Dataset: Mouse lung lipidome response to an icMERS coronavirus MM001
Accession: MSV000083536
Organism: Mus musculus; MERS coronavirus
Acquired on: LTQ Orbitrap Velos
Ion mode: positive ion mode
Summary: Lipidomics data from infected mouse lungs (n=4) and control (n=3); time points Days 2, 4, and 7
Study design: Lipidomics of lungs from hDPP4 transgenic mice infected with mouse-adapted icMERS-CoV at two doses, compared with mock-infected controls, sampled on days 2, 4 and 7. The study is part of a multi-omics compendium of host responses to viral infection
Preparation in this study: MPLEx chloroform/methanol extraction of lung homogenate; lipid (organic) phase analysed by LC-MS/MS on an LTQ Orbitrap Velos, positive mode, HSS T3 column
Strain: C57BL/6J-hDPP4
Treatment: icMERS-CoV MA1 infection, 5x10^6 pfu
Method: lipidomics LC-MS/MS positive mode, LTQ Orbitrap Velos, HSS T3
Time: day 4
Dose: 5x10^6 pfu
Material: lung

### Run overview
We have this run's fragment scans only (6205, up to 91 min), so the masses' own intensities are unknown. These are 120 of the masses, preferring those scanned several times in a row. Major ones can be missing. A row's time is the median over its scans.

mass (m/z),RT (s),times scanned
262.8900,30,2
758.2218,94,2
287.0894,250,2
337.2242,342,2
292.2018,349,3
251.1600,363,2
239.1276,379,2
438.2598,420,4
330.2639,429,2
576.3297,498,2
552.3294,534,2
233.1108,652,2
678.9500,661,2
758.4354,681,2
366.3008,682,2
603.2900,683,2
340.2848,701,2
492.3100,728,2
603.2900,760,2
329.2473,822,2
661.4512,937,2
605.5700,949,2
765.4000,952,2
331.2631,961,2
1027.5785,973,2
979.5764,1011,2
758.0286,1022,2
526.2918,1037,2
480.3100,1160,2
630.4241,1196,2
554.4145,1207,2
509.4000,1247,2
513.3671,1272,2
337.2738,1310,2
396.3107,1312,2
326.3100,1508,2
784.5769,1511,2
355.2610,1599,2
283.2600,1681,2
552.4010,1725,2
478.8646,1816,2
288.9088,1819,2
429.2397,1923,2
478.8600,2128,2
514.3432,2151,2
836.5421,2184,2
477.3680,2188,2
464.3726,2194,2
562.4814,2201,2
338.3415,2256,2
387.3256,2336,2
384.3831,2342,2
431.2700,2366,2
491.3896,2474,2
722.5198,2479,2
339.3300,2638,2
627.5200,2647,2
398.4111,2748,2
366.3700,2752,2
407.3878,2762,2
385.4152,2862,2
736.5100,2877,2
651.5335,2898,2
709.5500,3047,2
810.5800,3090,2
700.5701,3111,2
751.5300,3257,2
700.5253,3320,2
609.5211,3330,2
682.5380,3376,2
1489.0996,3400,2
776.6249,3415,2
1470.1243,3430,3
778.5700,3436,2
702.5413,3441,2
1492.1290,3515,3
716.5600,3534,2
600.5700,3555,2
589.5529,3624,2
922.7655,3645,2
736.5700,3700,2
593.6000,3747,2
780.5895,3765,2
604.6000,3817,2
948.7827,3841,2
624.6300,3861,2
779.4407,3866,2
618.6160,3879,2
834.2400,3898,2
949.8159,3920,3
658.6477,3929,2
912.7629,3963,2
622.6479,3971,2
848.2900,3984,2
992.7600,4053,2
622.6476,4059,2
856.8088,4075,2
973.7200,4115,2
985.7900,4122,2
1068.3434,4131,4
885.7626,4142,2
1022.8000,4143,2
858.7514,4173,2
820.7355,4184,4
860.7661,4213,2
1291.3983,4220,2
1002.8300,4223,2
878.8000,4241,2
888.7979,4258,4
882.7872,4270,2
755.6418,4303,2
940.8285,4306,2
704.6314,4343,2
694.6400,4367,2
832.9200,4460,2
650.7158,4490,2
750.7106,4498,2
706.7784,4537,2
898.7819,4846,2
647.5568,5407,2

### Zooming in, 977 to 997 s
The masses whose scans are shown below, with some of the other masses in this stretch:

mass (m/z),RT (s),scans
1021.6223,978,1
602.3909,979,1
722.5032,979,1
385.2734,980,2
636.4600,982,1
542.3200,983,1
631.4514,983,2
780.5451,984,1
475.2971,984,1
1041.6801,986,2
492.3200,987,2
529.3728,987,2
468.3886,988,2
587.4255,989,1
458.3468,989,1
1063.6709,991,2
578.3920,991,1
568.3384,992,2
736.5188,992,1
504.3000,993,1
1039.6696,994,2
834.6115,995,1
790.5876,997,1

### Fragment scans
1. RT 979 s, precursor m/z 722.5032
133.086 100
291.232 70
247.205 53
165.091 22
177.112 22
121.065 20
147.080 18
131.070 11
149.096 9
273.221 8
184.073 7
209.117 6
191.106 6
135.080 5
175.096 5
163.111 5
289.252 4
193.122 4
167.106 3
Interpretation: Assigned ions: 291.232 C19H31O2+, 247.205 C17H27O+, 165.091 C10H13O2+, 133.086 C6H13O3+. Tentatively CCCCCCCCCc1ccc(OCCOCCOCCOCCOCCOCCOCCOCCOCCOCCOCCO)cc1 or a related isomer (C37H68O12, [M+NH4]+). Class: Phenol ethers.
Ranked candidates for C37H68O12 [M+NH4]+: CCCCCCCCCc1ccc(OCCOCCOCCOCCOCCOCCOCCOCCOCCOCCOCCO)cc1 (0.22); CCCCCCC(C)(C)c1ccc(OCCOCCOCCOCCOCCOCCOCCOCCOCCOCCOCCO)cc1 (0.05); CCC(C)CCC(CC)c1ccc(OCCOCCOCCOCCOCCOCCOCCOCCOCCOCCOCCO)cc1 (0.05); CCCCCC(C)(CC)c1ccc(OCCOCCOCCOCCOCCOCCOCCOCCOCCOCCOCCO)cc1 (0.04); none of these (0.64)

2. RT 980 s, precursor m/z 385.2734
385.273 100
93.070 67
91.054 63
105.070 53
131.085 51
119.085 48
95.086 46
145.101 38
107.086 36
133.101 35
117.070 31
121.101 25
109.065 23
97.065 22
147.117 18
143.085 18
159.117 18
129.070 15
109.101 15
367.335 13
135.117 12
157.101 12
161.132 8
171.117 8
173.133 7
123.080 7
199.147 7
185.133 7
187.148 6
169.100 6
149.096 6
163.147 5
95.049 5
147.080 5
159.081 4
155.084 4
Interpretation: Assigned product ions: 93.070 C7H9+, 91.054 C7H7+. The ion is C25H37O3+.

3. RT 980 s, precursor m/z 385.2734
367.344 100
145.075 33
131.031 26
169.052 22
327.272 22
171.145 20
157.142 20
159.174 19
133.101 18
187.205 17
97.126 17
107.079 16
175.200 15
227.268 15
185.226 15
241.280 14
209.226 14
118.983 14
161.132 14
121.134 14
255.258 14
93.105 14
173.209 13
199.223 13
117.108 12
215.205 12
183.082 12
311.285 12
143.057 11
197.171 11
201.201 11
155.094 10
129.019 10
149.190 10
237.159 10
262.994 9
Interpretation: The ion is C25H37O3+. A better scan would help confirm this. Some main peaks are unassigned, so the spectrum may be mixed.

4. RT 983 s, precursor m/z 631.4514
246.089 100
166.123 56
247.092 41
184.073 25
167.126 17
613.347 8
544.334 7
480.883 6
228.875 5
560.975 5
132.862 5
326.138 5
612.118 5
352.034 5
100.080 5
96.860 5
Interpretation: Best ion formula, uncertain: C33H63N2O9+. This ion alone may not settle the call.

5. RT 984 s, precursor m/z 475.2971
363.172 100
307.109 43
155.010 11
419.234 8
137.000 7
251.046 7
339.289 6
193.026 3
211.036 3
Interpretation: C28H44O4P+; most likely C28H43O4P as [M+H]+. No structure assigned. Class: Organic phosphoric acids and derivatives.
Ranked candidates for C28H43O4P [M+H]+: bis(2,4-ditert-butylphenyl) hydrogen phosphate, CC(C)(C)c1ccc(OP(=O)(O)Oc2ccc(C(C)(C)C)cc2C(C)(C)C)c(C(C)(C)C)c1 (0.35); none of these (0.65)

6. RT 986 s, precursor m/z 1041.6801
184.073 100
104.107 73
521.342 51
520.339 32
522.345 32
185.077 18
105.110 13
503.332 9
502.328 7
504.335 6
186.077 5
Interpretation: Best ion formula, uncertain: C52H101N2O14P2+. The selected precursor is its M+2 isotope peak.

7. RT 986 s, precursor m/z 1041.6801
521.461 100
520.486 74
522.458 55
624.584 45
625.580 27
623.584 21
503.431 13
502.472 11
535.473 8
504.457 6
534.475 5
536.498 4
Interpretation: Best ion formula, uncertain: C52H101N2O14P2+. The selected precursor is its M+2 isotope peak.

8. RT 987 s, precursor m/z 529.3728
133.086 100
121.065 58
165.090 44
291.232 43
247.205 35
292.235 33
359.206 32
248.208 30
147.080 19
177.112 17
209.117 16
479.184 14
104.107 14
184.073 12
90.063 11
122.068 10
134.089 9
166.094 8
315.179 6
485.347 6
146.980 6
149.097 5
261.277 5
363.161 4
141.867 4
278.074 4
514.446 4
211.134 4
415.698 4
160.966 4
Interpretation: C29H53O8+; most likely C29H52O8 as [M+H]+. No structure assigned.
Ranked candidates for C29H52O8 [M+H]+: CCCCCCCCCc1ccc(OCCOCCOCCOCCOCCOCCOCCO)cc1 (0.38); CCCCCCC(C)(C)c1ccc(OCCOCCOCCOCCOCCOCCOCCO)cc1 (0.07); CCCCCCCCCc1ccccc1OCCOCCOCCOCCOCCOCCOCCO (0.05); none of these (0.50)

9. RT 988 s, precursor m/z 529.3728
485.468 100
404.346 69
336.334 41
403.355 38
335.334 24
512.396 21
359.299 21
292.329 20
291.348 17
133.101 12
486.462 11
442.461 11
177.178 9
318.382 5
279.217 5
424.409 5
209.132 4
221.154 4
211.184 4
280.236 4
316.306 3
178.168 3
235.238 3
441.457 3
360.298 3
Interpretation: The ion is C29H53O8+. A better scan would help confirm this. Some main peaks are unassigned, so the spectrum may be mixed.

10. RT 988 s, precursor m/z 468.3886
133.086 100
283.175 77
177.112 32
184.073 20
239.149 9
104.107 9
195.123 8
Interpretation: C24H54NO7+; most likely C24H50O7 as [M+NH4]+. No structure assigned.

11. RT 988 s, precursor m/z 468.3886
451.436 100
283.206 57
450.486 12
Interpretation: The ion is C24H54NO7+. A better scan would help confirm this. Some main peaks are unassigned, so the spectrum may be mixed.

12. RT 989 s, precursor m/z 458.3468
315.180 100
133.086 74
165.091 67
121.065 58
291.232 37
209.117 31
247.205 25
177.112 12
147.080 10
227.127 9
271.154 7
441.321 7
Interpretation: Tentatively CCCCCCC(C)(C)c1ccc(OCCOCCOCCOCCOCCO)cc1 or a related isomer (C25H44O6, [M+NH4]+). Class: Benzene and substituted derivatives.
Ranked candidates for C25H44O6 [M+NH4]+: CCCCCCC(C)(C)c1ccc(OCCOCCOCCOCCOCCO)cc1 (0.26); CCCCCCCCCc1ccc(OCCOCCOCCOCCOCCO)cc1 (0.11); CCCCCC(C)(CC)c1ccc(OCCOCCOCCOCCOCCO)cc1 (0.04); CCC(C)CCC(CC)c1ccc(OCCOCCOCCOCCOCCO)cc1 (0.04); none of these (0.55)

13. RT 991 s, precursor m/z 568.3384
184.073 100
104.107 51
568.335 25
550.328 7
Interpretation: Assigned product ions: 550.328 C30H49NO6P+, 184.073 C5H15NO4P+, 104.107 C5H14NO+. [M+H]+ of LPC 22:6, C30H50NO7P (rule-based lipid annotation).

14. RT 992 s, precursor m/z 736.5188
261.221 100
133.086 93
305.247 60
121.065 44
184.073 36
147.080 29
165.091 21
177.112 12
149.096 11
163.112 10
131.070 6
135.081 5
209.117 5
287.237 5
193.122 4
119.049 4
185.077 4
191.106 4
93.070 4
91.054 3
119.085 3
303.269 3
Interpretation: Formula candidates: C38H74NO12+, score 0.09.

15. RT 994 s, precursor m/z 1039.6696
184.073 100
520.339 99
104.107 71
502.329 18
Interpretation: Best ion formula, uncertain: C52H101N2O14P2+. Class: Glycerophospholipids.

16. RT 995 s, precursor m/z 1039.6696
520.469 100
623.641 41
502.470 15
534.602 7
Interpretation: Best ion formula, uncertain: C52H101N2O14P2+. A better scan would help confirm this. Some main peaks are unassigned, so the spectrum may be mixed.

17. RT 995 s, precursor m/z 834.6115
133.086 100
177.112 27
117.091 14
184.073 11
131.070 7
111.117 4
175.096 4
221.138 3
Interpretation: Fragments: 177.112 C8H17O4+, 133.086 C6H13O3+. C41H88NO15+; most likely C41H84O15 as [M+NH4]+. No structure assigned.

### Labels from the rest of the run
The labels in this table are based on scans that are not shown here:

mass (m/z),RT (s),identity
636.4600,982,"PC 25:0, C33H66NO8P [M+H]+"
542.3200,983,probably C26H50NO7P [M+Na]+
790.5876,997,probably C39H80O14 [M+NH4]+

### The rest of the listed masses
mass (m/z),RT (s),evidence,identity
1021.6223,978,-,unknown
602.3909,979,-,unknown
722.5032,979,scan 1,"tentatively CCCCCCCCCc1ccc(OCCOCCOCCOCCOCCOCCOCCOCCOCCOCCOCCO)cc1 or an isomer, C37H68O12 [M+NH4]+, usually a lab contaminant"
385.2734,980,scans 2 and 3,C25H37O3+
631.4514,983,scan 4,tentatively C33H63N2O9+
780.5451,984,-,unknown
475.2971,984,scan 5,probably C28H43O4P [M+H]+
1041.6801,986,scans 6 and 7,perhaps an isotope peak of C52H101N2O14P2+
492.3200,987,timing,probably [M+NH4]+ of the molecule that gives 475.2971 (C28H43O4P)
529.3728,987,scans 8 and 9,"probably C29H52O8 [M+H]+, in a PEG-type series, so probably a contaminant"
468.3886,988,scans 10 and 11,probably C24H50O7 [M+NH4]+
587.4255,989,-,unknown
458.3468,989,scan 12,"tentatively CCCCCCC(C)(C)c1ccc(OCCOCCOCCOCCOCCO)cc1 or an isomer, C25H44O6 [M+NH4]+, usually a lab contaminant"
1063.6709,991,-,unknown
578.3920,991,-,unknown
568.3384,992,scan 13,"LPC 22:6, C30H50NO7P [M+H]+"
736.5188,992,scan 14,unknown
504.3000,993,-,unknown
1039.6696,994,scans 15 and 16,tentatively C52H101N2O14P2+
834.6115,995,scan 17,probably C41H84O15 [M+NH4]+

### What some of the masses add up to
- At 984 s, 2 masses probably come from one molecule, C28H43O4P: 475.2971 [M+H]+ and 492.3200 [M+NH4]+.